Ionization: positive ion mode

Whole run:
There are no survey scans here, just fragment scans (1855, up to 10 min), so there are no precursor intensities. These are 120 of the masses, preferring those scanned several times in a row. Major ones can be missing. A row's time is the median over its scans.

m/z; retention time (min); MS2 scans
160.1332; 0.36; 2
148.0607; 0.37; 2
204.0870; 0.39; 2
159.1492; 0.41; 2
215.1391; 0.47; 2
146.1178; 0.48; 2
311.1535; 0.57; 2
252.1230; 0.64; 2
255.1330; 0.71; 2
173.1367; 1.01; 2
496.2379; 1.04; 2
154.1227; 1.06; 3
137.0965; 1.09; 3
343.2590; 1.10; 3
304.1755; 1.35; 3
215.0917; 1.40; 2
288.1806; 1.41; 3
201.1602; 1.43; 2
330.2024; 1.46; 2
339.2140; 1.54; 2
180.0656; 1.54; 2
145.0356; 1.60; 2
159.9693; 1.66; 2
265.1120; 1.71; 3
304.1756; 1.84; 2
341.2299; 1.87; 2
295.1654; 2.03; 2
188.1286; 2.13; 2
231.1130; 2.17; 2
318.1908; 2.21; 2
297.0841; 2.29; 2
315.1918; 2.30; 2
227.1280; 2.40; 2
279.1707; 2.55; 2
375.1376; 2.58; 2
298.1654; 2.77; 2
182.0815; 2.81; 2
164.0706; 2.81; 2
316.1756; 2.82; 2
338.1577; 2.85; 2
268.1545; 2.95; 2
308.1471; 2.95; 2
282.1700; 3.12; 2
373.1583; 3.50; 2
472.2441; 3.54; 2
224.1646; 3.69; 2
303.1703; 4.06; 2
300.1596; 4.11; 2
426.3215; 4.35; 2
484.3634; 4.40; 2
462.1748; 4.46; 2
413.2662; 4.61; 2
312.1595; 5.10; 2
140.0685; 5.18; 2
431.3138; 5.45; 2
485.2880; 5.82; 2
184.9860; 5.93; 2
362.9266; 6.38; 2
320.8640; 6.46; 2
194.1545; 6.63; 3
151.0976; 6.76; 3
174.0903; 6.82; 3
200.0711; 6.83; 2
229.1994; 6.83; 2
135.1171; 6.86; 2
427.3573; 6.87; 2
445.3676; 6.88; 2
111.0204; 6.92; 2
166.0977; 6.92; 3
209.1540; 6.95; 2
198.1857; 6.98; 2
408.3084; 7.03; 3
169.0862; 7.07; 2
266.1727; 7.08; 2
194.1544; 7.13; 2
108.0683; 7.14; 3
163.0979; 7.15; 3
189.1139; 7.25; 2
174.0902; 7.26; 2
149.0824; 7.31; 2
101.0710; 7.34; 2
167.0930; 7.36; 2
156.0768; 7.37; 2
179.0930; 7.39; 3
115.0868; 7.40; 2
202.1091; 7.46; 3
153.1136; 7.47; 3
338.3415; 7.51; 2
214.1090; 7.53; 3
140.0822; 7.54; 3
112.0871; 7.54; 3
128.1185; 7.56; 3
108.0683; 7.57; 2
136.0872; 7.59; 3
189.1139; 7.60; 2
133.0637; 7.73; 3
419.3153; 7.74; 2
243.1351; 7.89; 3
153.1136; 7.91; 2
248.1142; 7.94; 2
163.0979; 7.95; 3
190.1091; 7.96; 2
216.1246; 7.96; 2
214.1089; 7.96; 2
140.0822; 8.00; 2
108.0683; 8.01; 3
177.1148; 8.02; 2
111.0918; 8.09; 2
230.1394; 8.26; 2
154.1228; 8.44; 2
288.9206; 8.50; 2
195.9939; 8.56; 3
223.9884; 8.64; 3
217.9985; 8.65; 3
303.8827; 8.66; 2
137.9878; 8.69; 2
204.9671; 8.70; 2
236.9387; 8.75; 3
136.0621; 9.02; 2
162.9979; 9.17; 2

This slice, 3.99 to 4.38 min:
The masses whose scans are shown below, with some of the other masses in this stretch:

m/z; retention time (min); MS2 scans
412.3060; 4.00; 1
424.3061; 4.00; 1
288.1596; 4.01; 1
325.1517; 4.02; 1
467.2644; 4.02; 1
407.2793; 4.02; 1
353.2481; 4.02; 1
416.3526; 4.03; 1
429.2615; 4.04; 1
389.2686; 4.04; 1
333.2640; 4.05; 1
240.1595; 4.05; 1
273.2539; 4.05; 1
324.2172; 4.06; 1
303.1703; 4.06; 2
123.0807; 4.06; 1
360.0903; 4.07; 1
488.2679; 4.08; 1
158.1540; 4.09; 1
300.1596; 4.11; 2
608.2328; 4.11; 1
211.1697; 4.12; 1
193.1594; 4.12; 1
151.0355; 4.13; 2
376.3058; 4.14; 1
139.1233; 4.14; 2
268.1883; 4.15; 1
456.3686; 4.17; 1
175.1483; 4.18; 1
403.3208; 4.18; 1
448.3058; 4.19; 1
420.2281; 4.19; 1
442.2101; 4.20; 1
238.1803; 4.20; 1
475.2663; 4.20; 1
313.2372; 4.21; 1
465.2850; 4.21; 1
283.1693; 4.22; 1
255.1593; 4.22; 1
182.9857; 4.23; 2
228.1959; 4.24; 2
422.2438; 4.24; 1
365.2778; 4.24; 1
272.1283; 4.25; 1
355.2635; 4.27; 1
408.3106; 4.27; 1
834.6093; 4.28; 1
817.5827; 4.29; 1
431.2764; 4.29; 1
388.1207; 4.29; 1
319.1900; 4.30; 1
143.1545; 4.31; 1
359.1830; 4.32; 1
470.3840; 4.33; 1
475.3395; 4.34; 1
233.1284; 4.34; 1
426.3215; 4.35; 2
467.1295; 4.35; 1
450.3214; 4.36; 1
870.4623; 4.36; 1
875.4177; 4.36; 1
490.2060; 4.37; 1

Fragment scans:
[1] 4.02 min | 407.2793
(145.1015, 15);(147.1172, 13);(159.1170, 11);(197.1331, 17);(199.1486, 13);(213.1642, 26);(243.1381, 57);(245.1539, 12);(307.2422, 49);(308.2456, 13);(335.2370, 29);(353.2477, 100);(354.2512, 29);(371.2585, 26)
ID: Level 2: 3-alpha-7-beta-12-keto | C24H38O5 | [M+H]+ | C1CC(O)CC2CC(O)C3C(CC(=O)C4(C)C(C(C)CCC(=O)O)CCC34)C12C. Compound class: Lipids and lipid-like molecules / Steroids and steroid derivatives.
Peak formulas, by exact mass: 371.2585 C24H35O3+ (2 H2O lost); 353.2477 C24H33O2+ (3 H2O lost); 335.2370 C24H31O+; 307.2422 C23H31+; 245.1539 C16H21O2+; 213.1642 C16H21+; 199.1486 C15H19+; 197.1331 C15H17+; 159.1170 C12H15+; 147.1172 C11H15+; 145.1015 C11H13+

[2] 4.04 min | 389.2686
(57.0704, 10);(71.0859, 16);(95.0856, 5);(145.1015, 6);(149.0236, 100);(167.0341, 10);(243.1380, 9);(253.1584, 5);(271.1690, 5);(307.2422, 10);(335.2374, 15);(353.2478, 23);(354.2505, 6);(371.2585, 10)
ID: Comes out with scan 1, and together they fit one molecule, C24H38O5, as [M+H]+ there and [M+H-H2O]+ here. So this ion is probably C24H37O4+.
Peak formulas, by exact mass: 371.2585 C24H35O3+ (H2O lost); 353.2478 C24H33O2+ (2 H2O lost); 335.2374 C24H31O+ (3 H2O lost); 307.2422 C23H31+; 271.1690 C18H23O2+; 243.1380 C16H19O2+; 167.0341 C8H7O4+; 149.0236 C8H5O3+; 145.1015 C11H13+; 95.0856 C7H11+; 71.0859 C5H11+; 57.0704 C4H9+

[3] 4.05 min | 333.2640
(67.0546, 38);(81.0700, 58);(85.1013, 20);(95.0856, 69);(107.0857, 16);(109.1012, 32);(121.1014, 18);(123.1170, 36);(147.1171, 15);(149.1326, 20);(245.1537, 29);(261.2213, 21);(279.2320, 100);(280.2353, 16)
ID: Likely formula C18H36O5 ([M+H]+, ion C18H37O5+). (p = 0.96). Likely class: Fatty Acyls.
Peak formulas, by exact mass: 279.2320 C18H31O2+ (3 H2O lost); 261.2213 C18H29O+; 149.1326 C11H17+; 147.1171 C11H15+; 123.1170 C9H15+; 121.1014 C9H13+; 109.1012 C8H13+; 107.0857 C8H11+; 95.0856 C7H11+; 85.1013 C6H13+; 81.0700 C6H9+; 67.0546 C5H7+
Chance of each structure for C18H36O5 [M+H]+: CCCCCC(O)C(O)CC(O)CCCCCCCCC(=O)O (in silico): 0.05; 9,10,13-trihydroxystearic acid, CCCCCC(O)CCC(O)C(O)CCCCCCCC(=O)O: 0.04; 9,12,13-trihydroxyoctadecanoic acid, CCCCCC(O)C(O)CCC(O)CCCCCCCC(=O)O (in silico): 0.03; other: 0.88

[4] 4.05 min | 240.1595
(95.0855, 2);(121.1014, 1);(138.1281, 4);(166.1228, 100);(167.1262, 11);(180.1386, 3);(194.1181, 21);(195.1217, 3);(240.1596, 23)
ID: Likely formula C13H21NO3 ([M+H]+, ion C13H22NO3+). (p = 0.94). Likely class: Carboxylic acids and derivatives.
Peak formulas, by exact mass: 240.1596 precursor; 194.1181 C11H16NO2+ (C2H6O lost); 166.1228 C10H16NO+ (C3H6O2 lost); 138.1281 C9H16N+
Chance of each structure for C13H21NO3 [M+H]+: ethyl 2-(3-oxo-2-azaspiro[4.5]decan-2-yl)acetate, CCOC(=O)CN1CC2(CCCCC2)CC1=O: 0.11; other: 0.89

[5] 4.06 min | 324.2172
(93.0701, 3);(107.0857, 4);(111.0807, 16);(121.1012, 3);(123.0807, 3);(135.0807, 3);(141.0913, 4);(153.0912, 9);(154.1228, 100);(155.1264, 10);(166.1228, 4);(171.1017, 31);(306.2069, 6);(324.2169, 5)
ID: Ion formula C18H30NO4+; adduct and structure open. (p = 1.00).
Peak formulas, by exact mass: 324.2169 precursor; 306.2069 C18H28NO3+ (H2O lost); 171.1017 C9H15O3+; 154.1228 C9H16NO+; 153.0912 C9H13O2+; 111.0807 C7H11O+; 107.0857 C8H11+

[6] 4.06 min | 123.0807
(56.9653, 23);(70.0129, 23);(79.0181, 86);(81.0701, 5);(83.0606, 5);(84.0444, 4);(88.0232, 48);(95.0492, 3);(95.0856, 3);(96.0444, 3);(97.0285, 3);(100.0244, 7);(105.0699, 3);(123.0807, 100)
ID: Likely formula C8H10O ([M+H]+, ion C8H11O+).

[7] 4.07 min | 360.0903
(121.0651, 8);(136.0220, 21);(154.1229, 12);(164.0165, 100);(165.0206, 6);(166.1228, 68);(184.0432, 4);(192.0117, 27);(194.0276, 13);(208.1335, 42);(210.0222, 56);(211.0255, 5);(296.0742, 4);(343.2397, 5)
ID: Tentatively COc1ccc(C2Sc3ccccc3N(CC(=O)O)C(=O)C2O)cc1 (C18H17NO5S, [M+H]+). (p = 0.63). Likely class: Benzothiazepines.
Peak formulas, by exact mass: 210.0222 C9H8NO3S+; 194.0276 C9H8NO2S+; 192.0117 C9H6NO2S+; 164.0165 C8H6NOS+; 136.0220 C7H6NS+; 121.0651 C8H9O+
Chance of each structure for C18H17NO5S [M+H]+: COc1ccc(C2Sc3ccccc3N(CC(=O)O)C(=O)C2O)cc1: 0.63; other: 0.37

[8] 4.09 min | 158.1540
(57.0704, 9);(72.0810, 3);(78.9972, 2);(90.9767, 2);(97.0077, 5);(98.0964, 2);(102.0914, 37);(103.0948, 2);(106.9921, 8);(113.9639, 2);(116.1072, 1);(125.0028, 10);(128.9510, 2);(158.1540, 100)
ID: Ion formula C9H20NO+; adduct and structure open. (p = 1.00).
Peak formulas, by exact mass: 158.1540 precursor; 102.0914 C5H12NO+ (C4H8 lost); 98.0964 C6H12N+ (C3H8O lost); 72.0810 C4H10N+ (C5H10O lost); 57.0704 C4H9+

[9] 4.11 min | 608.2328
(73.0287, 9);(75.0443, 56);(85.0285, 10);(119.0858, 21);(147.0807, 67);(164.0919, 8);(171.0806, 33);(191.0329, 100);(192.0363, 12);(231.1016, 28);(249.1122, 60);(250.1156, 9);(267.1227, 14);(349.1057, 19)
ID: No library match. No confident formula. Fragments with one fitting formula: 164.0919 C6H14NO4+, 119.0858 C9H11+, 85.0285 C4H5O2+, 75.0443 C3H7O2+, 73.0287 C3H5O2+.

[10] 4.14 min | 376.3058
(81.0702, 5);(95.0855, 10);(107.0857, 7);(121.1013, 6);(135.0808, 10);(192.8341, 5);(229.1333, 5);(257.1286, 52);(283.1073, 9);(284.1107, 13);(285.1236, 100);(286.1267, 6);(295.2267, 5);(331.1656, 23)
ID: Best ion formula, uncertain: C20H42NO5+. This ion alone may not settle the call. Much of the strong signal is not assigned to this ion.

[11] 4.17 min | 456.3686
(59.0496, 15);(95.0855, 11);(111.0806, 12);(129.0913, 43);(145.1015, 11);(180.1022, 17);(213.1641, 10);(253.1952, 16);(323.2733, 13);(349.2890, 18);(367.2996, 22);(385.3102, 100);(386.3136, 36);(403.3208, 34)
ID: [M+NH4]+ of C26H46O5; a weak lead is CC(O)C(O)CCC(C)C1CCC2C3C(O)CC4CC(O)CCC4(C)C3CC(O)C12C or something close to it. (p = 0.52). Likely class: Steroids and steroid derivatives.
Peak formulas, by exact mass: 403.3208 C26H43O3+ (2 H2O + NH3 lost); 385.3102 C26H41O2+; 367.2996 C26H39O+; 323.2733 C24H35+; 213.1641 C16H21+; 180.1022 C10H14NO2+; 145.1015 C11H13+; 129.0913 C7H13O2+; 111.0806 C7H11O+; 95.0855 C7H11+; 59.0496 C3H7O+
Chance of each structure for C26H46O5 [M+NH4]+: CC(O)C(O)CCC(C)C1CCC2C3C(O)CC4CC(O)CCC4(C)C3CC(O)C12C: 0.22; CC(CCC(O)CCO)C1CCC2C3C(O)CC4CC(O)CCC4(C)C3CC(O)C12C: 0.13; other: 0.65

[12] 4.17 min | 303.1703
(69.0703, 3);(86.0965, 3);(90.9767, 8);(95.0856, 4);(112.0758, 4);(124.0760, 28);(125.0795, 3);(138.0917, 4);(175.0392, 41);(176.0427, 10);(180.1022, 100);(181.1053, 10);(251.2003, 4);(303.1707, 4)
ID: Best ion formula, uncertain: C17H23N2O3+. (p = 0.51).
Peak formulas, by exact mass: 303.1707 precursor; 180.1022 C10H14NO2+; 175.0392 C10H7O3+; 138.0917 C8H12NO+; 124.0760 C7H10NO+
Chance of each structure for C17H19NO3 [M+NH4]+: Piperine, O=C(C=CC=Cc1ccc2c(c1)OCO2)N1CCCCC1: 0.21; other: 0.79

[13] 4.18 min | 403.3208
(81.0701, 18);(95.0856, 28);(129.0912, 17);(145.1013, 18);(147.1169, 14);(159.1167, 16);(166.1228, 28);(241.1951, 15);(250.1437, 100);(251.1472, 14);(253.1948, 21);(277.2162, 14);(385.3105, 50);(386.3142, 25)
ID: Elutes with scan 11, and the two masses fit one molecule, C26H46O5, as [M+NH4]+ there and [M+H-2H2O]+ here. That would make the ion C26H43O3+.
Peak formulas, by exact mass: 385.3105 C26H41O2+ (H2O lost); 277.2162 C18H29O2+; 241.1951 C18H25+; 159.1167 C12H15+; 147.1169 C11H15+; 145.1013 C11H13+; 129.0912 C7H13O2+; 95.0856 C7H11+; 81.0701 C6H9+

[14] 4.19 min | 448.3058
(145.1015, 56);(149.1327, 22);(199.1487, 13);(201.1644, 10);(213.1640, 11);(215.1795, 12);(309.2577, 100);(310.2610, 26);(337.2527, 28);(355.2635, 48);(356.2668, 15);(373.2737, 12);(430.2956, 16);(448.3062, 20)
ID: Ion formula C26H42NO5+; adduct and structure open. (p = 1.00). Likely class: Steroids and steroid derivatives.
Peak formulas, by exact mass: 448.3062 precursor; 430.2956 C26H40NO4+ (H2O lost); 373.2737 C24H37O3+ (C2H5NO2 lost); 355.2635 C24H35O2+ (C2H7NO3 lost); 337.2527 C24H33O+; 309.2577 C23H33+; 215.1795 C16H23+; 213.1640 C16H21+; 201.1644 C15H21+; 199.1487 C15H19+; 149.1327 C11H17+; 145.1015 C11H13+

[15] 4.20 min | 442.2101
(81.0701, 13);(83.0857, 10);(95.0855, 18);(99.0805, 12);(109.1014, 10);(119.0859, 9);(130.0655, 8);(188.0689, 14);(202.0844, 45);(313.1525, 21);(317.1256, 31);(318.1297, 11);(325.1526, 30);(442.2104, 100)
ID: Likely formula C25H29N3O3 ([M+Na]+, ion C25H29N3NaO3+). (p = 0.80).
Peak formulas, by exact mass: 442.2104 precursor; 325.1526 C17H22N2NaO3+; 317.1256 C18H18N2NaO2+; 313.1525 C16H22N2NaO3+; 202.0844 C10H13NNaO2+; 188.0689 C9H11NNaO2+; 130.0655 C9H8N+; 119.0859 C9H11+; 109.1014 C8H13+; 99.0805 C6H11O+; 95.0855 C7H11+; 83.0857 C6H11+; 81.0701 C6H9+

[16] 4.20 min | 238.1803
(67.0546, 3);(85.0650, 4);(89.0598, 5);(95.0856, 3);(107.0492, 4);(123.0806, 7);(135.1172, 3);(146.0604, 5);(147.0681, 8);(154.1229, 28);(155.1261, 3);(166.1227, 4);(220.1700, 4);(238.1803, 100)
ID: Ion formula C14H24NO2+; adduct and structure open. (p = 0.97).
Peak formulas, by exact mass: 238.1803 precursor; 220.1700 C14H22NO+ (H2O lost); 166.1227 C10H16NO+ (C4H8O lost); 154.1229 C9H16NO+ (C5H8O lost); 135.1172 C10H15+; 123.0806 C8H11O+; 107.0492 C7H7O+; 95.0856 C7H11+; 85.0650 C5H9O+; 67.0546 C5H7+

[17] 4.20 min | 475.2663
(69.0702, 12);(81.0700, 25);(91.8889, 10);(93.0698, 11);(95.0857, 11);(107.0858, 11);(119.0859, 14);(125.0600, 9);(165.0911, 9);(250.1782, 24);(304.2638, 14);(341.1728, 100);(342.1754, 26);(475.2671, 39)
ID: Likely formula C25H40O7 ([M+Na]+, ion C25H40NaO7+). A better scan would help confirm this. (p = 0.72).
Peak formulas, by exact mass: 475.2671 precursor; 341.1728 C19H26NaO4+; 165.0911 C10H13O2+; 125.0600 C7H9O2+; 119.0859 C9H11+; 107.0858 C8H11+; 95.0857 C7H11+; 93.0698 C7H9+; 81.0700 C6H9+; 69.0702 C5H9+
Chance of each structure for C25H40O7 [M+Na]+: CCC(C)(C)C(=O)OC1CC(CO)C=C2C=CC(C)C(CCC(O)CC(O)CC(=O)O)C21: 0.22; CCC(C)(C)C(=O)OC1CC(C)C(O)C2=CC(O)C(C)C(CCC3CC(O)CC(=O)O3)C21: 0.16; other: 0.62

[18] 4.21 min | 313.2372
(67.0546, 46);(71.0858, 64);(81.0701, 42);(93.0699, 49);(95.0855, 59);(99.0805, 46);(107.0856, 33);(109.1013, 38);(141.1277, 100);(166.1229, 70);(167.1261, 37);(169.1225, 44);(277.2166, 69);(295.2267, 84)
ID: Likely formula C18H32O4 ([M+H]+, ion C18H33O4+). (p = 0.84).
Peak formulas, by exact mass: 295.2267 C18H31O3+ (H2O lost); 277.2166 C18H29O2+ (2 H2O lost); 169.1225 C10H17O2+; 141.1277 C9H17O+; 109.1013 C8H13+; 107.0856 C8H11+; 99.0805 C6H11O+; 95.0855 C7H11+; 93.0699 C7H9+; 81.0701 C6H9+; 71.0858 C5H11+; 67.0546 C5H7+

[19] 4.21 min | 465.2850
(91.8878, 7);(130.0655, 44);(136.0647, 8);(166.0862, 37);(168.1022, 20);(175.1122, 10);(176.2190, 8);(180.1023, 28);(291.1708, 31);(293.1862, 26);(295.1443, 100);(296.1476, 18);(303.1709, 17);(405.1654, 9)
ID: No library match. No confident formula. Fragments with one fitting formula: 168.1022 C9H14NO2+, 130.0655 C9H8N+. Often a marker: 130.0655 (indole methylene); isomers are possible.

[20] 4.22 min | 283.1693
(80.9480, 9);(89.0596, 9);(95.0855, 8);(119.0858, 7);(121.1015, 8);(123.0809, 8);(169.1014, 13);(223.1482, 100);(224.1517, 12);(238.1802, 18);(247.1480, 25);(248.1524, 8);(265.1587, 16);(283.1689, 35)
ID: Ion formula C19H23O2+; adduct and structure open. (p = 0.91).
Peak formulas, by exact mass: 283.1689 precursor; 265.1587 C19H21O+ (H2O lost); 247.1480 C19H19+ (2 H2O lost); 223.1482 C17H19+ (C2H4O2 lost); 169.1014 C13H13+; 123.0809 C8H11O+; 121.1015 C9H13+; 119.0858 C9H11+; 95.0855 C7H11+

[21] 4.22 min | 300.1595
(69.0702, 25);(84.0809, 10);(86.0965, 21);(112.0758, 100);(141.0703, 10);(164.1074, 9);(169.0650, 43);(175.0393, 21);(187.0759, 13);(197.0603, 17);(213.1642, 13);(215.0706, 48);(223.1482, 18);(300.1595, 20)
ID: Likely formula C18H21NO3 ([M+H]+, ion C18H22NO3+). (p = 0.96).
Peak formulas, by exact mass: 300.1595 precursor; 223.1482 C17H19+ (CH3NO3 lost); 215.0706 C13H11O3+ (C5H11N lost); 213.1642 C16H21+ (C2HNO3 lost); 197.0603 C13H9O2+; 187.0759 C12H11O2+; 175.0393 C10H7O3+; 169.0650 C12H9O+; 164.1074 C10H14NO+; 141.0703 C11H9+; 112.0758 C6H10NO+; 86.0965 C5H12N+; 84.0809 C5H10N+; 69.0702 C5H9+
Chance of each structure for C18H21NO3 [M+H]+: O=C(C=CC=CC=Cc1ccc(O)c(O)c1)N1CCCCC1: 0.45; O=C(CC=CC=Cc1ccc2c(c1)OCO2)N1CCCCC1: 0.09; other: 0.46

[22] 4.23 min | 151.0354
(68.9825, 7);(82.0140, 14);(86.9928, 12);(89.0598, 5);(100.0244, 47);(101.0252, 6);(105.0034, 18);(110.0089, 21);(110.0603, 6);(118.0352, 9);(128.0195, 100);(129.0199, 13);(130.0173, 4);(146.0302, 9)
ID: Probably not a sample metabolite as such: magnesium adduct ion, MgC5H7N2O2+. (p = 0.79)

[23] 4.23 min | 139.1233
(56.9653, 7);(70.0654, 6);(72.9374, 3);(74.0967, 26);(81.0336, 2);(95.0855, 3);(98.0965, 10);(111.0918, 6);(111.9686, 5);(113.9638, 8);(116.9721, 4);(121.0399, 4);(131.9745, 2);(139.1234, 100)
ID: Best ion formula, uncertain: C8H15N2+. The call may need more than this one scan. (p = 0.73).
Peak formulas, by exact mass: 139.1234 precursor; 111.0918 C6H11N2+ (C2H4 lost); 98.0965 C6H12N+ (C2H3N lost); 95.0855 C7H11+ (CH4N2 lost); 74.0967 C4H12N+ (C4H3N lost); 70.0654 C4H8N+ (C4H7N lost)

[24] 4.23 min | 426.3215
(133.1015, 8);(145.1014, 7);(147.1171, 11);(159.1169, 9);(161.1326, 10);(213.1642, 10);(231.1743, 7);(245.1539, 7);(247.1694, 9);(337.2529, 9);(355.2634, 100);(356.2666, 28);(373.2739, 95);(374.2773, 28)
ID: cholic acid, C24H40O5, [M+NH4]+, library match (level 2). SMILES CC(CCC(=O)O)C1CCC2C3C(O)CC4CC(O)CCC4(C)C3CC(O)C12C Stereochemistry is not determined. Belongs to Lipids and lipid-like molecules / Steroids and steroid derivatives.
Peak formulas, by exact mass: 373.2739 C24H37O3+ (2 H2O + NH3 lost); 355.2634 C24H35O2+; 337.2529 C24H33O+; 213.1642 C16H21+; 161.1326 C12H17+; 159.1169 C12H15+; 147.1171 C11H15+; 145.1014 C11H13+; 133.1015 C10H13+

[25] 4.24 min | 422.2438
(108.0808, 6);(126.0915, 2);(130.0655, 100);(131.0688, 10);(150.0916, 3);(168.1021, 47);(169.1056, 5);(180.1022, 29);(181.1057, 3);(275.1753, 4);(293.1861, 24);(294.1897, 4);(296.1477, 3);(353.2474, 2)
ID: Likely formula C25H31N3O3 ([M+H]+, ion C25H32N3O3+). (p = 0.90).
Peak formulas, by exact mass: 293.1861 C16H25N2O3+; 180.1022 C10H14NO2+; 168.1021 C9H14NO2+; 130.0655 C9H8N+; 108.0808 C7H10N+

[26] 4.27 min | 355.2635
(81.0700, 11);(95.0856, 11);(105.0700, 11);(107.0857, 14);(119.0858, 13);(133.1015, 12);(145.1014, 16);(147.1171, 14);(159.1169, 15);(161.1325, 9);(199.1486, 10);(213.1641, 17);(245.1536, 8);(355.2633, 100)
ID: Ion formula C24H35O2+; adduct and structure open. (p = 1.00). Likely class: Steroids and steroid derivatives. Possibly formed in the source.
Peak formulas, by exact mass: 355.2633 precursor; 245.1536 C16H21O2+; 213.1641 C16H21+; 199.1486 C15H19+; 161.1325 C12H17+; 159.1169 C12H15+; 147.1171 C11H15+; 145.1014 C11H13+; 133.1015 C10H13+; 119.0858 C9H11+; 107.0857 C8H11+; 105.0700 C8H9+; 95.0856 C7H11+; 81.0700 C6H9+

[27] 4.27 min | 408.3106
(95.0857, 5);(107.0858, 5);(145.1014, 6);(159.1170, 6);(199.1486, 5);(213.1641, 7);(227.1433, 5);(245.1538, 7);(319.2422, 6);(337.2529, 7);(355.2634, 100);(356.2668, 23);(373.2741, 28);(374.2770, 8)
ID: [M+NH4]+ of C24H38O4; a weak lead is 7alpha-hydroxy-3-oxo-5beta-cholan-24-oate, CC(CCC(=O)O)C1CCC2C3C(O)CC4CC(=O)CCC4(C)C3CCC12C or something close to it. (p = 0.68). Likely class: Steroids and steroid derivatives.
Peak formulas, by exact mass: 373.2741 C24H37O3+ (H2O + NH3 lost); 355.2634 C24H35O2+ (2 H2O + NH3 lost); 337.2529 C24H33O+; 319.2422 C24H31+; 213.1641 C16H21+; 199.1486 C15H19+; 159.1170 C12H15+; 145.1014 C11H13+; 107.0858 C8H11+; 95.0857 C7H11+

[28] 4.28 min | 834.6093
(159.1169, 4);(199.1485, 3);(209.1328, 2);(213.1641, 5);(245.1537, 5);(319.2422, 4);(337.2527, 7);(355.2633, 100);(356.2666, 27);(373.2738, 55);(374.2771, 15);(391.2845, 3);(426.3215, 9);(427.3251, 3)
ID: Elutes with scan 24, and together they fit one molecule, C24H40O5, as [M+NH4]+ there and [2M+NH4]+ here. That would make the ion C48H84NO10+.
Peak formulas, by exact mass: 426.3215 C24H44NO5+; 373.2738 C24H37O3+; 355.2633 C24H35O2+; 337.2527 C24H33O+; 319.2422 C24H31+; 245.1537 C16H21O2+; 213.1641 C16H21+

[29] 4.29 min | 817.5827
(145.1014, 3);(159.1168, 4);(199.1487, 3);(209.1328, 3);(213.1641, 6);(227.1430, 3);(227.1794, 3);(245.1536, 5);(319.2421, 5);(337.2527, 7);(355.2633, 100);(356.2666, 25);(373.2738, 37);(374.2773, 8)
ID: Comes out with scan 24, and the two masses fit one molecule, C24H40O5, as [M+NH4]+ there and [2M+H]+ here. That would make the ion C48H81O10+.
Peak formulas, by exact mass: 373.2738 C24H37O3+; 355.2633 C24H35O2+; 337.2527 C24H33O+; 319.2421 C24H31+; 245.1536 C16H21O2+; 213.1641 C16H21+

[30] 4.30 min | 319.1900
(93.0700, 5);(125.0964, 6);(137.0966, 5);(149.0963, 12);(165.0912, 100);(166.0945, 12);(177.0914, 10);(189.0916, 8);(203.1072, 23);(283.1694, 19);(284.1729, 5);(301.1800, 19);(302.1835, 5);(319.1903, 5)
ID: Ion formula C19H27O4+; adduct and structure open. (p = 1.00).
Peak formulas, by exact mass: 319.1903 precursor; 301.1800 C19H25O3+ (H2O lost); 283.1694 C19H23O2+ (2 H2O lost); 203.1072 C13H15O2+; 189.0916 C12H13O2+; 177.0914 C11H13O2+; 165.0912 C10H13O2+; 149.0963 C10H13O+; 137.0966 C9H13O+; 125.0964 C8H13O+; 93.0700 C7H9+

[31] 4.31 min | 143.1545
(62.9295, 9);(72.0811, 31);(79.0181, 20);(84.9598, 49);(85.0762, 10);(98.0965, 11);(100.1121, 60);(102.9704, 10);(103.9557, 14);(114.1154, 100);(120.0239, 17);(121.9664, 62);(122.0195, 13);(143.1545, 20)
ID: Likely formula C8H18N2 ([M+H]+, ion C8H19N2+). (p = 0.73).
Peak formulas, by exact mass: 143.1545 precursor; 100.1121 C6H14N+ (C2H5N lost); 98.0965 C6H12N+ (C2H7N lost); 85.0762 C4H9N2+ (C4H10 lost); 72.0811 C4H10N+ (C4H9N lost)

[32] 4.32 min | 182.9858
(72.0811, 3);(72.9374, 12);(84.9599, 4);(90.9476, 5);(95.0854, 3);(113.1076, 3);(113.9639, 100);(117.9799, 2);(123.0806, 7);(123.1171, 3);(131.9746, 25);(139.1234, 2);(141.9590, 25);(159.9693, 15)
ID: Likely inorganic or metal-containing ion. (p = 0.80)

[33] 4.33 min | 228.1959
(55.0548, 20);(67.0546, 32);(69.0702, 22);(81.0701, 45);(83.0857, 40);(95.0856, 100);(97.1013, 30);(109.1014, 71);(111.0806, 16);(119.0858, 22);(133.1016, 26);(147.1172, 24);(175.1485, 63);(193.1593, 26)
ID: Ion formula C13H26NO2+; adduct and structure open. (p = 1.00). Likely class: Fatty Acyls.
Peak formulas, by exact mass: 193.1593 C13H21O+ (H2O + NH3 lost); 175.1485 C13H19+ (2 H2O + NH3 lost); 147.1172 C11H15+; 133.1016 C10H13+; 119.0858 C9H11+; 111.0806 C7H11O+; 109.1014 C8H13+; 97.1013 C7H13+; 95.0856 C7H11+; 83.0857 C6H11+; 81.0701 C6H9+; 69.0702 C5H9+; 67.0546 C5H7+; 55.0548 C4H7+

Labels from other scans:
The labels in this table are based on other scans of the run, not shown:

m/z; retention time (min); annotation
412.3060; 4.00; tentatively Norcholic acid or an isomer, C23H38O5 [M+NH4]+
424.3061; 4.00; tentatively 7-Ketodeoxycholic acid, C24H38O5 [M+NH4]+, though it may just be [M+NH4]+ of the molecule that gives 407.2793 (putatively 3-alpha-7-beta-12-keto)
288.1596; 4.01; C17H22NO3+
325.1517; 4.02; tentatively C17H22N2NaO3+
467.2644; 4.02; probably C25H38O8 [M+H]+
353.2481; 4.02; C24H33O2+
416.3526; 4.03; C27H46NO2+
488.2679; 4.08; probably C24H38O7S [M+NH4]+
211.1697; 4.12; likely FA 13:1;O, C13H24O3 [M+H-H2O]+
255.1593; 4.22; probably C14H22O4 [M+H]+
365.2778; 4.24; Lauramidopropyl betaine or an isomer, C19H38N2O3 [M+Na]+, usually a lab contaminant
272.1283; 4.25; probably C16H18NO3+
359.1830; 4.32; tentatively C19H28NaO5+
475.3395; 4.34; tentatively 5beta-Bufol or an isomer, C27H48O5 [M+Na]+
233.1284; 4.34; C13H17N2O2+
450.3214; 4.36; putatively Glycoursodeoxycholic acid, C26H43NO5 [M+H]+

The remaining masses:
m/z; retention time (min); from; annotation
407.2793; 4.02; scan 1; putatively 3-alpha-7-beta-12-keto, C24H38O5 [M+H]+
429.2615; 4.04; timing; probably [M+Na]+ of the molecule that gives 407.2793 (putatively 3-alpha-7-beta-12-keto)
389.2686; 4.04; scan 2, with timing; probably [M+H-H2O]+ of the molecule that gives 407.2793 (putatively 3-alpha-7-beta-12-keto)
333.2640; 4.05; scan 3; probably C18H36O5 [M+H]+
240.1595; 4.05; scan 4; probably C13H21NO3 [M+H]+
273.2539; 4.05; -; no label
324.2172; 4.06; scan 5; C18H30NO4+
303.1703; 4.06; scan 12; tentatively C17H23N2O3+
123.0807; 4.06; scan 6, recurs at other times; probably C8H10O [M+H]+ (perhaps background, or a peak's tail)
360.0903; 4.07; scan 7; tentatively COc1ccc(C2Sc3ccccc3N(CC(=O)O)C(=O)C2O)cc1, C18H17NO5S [M+H]+
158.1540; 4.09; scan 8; C9H20NO+
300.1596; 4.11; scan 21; probably C18H21NO3 [M+H]+
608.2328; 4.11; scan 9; no label
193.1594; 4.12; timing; probably [M+H-2H2O]+ of the molecule that gives 211.1697 (likely FA 13:1;O)
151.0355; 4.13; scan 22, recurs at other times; probably a magnesium adduct ion (perhaps background, or a peak's tail)
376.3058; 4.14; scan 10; tentatively C20H42NO5+ (the spectrum may be mixed)
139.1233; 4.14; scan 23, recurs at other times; tentatively C8H15N2+ (perhaps background, or a peak's tail)
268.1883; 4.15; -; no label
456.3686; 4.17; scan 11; tentatively CC(O)C(O)CCC(C)C1CCC2C3C(O)CC4CC(O)CCC4(C)C3CC(O)C12C or an isomer, C26H46O5 [M+NH4]+
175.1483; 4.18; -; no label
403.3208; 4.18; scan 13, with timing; probably [M+H-2H2O]+ of the molecule that gives 456.3686 (C26H46O5)
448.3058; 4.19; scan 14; C26H42NO5+
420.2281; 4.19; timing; probably [M+H]+ of the molecule that gives 442.2101 (C25H29N3O3)
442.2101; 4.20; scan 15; probably C25H29N3O3 [M+Na]+
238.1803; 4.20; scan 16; C14H24NO2+
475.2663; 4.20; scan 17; probably C25H40O7 [M+Na]+
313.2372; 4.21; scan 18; probably C18H32O4 [M+H]+
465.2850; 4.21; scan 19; no label
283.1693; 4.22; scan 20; C19H23O2+
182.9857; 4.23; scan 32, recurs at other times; probably an inorganic or metal-containing ion (perhaps background, or a peak's tail)
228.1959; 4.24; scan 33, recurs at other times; C13H26NO2+ (perhaps background, or a peak's tail)
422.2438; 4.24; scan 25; probably C25H31N3O3 [M+H]+
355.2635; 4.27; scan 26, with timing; probably [M+H-2H2O]+ of the molecule that gives 408.3106 (tentatively 7alpha-hydroxy-3-oxo-5beta-cholan-24-oate or an isomer)
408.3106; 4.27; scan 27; tentatively 7alpha-hydroxy-3-oxo-5beta-cholan-24-oate or an isomer, C24H38O4 [M+NH4]+
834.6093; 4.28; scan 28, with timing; probably [2M+NH4]+ of the molecule that gives 426.3215 (putatively cholic acid)
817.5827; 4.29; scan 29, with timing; probably [2M+H]+ of the molecule that gives 426.3215 (putatively cholic acid)
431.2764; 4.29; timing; probably [M+Na]+ of the molecule that gives 426.3215 (putatively cholic acid)
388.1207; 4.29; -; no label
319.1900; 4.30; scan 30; C19H27O4+
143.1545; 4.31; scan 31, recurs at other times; probably C8H18N2 [M+H]+ (perhaps background, or a peak's tail)
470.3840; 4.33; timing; probably [M+NH4]+ of the molecule that gives 475.3395 (tentatively 5beta-Bufol or an isomer)
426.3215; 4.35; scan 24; putatively cholic acid, C24H40O5 [M+NH4]+
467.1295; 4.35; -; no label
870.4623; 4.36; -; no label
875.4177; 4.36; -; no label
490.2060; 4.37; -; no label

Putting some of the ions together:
- At 4.02 min, 3 masses probably come from one molecule, putatively 3-alpha-7-beta-12-keto (C24H38O5): 407.2793 [M+H]+, 429.2615 [M+Na]+ and 389.2686 [M+H-H2O]+.
- At 4.12 min, 2 masses probably come from one molecule, likely FA 13:1;O (C13H24O3): 211.1697 [M+H-H2O]+ and 193.1594 [M+H-2H2O]+.
- At 4.17 min, 2 masses probably come from one molecule, tentatively CC(O)C(O)CCC(C)C1CCC2C3C(O)CC4CC(O)CCC4(C)C3CC(O)C12C or an isomer (C26H46O5): 456.3686 [M+NH4]+ and 403.3208 [M+H-2H2O]+.
- At 4.20 min, 2 masses probably come from one molecule, C25H29N3O3: 442.2101 [M+Na]+ and 420.2281 [M+H]+.
- At 4.27 min, 2 masses probably come from one molecule, tentatively 7alpha-hydroxy-3-oxo-5beta-cholan-24-oate or an isomer (C24H38O4): 408.3106 [M+NH4]+ and 355.2635 [M+H-2H2O]+.
- At 4.34 min, 2 masses probably come from one molecule, tentatively 5beta-Bufol or an isomer (C27H48O5): 475.3395 [M+Na]+ and 470.3840 [M+NH4]+.
- At 4.35 min, 4 masses probably come from one molecule, putatively cholic acid (C24H40O5): 426.3215 [M+NH4]+, 431.2764 [M+Na]+, 817.5827 [2M+H]+ and 834.6093 [2M+NH4]+.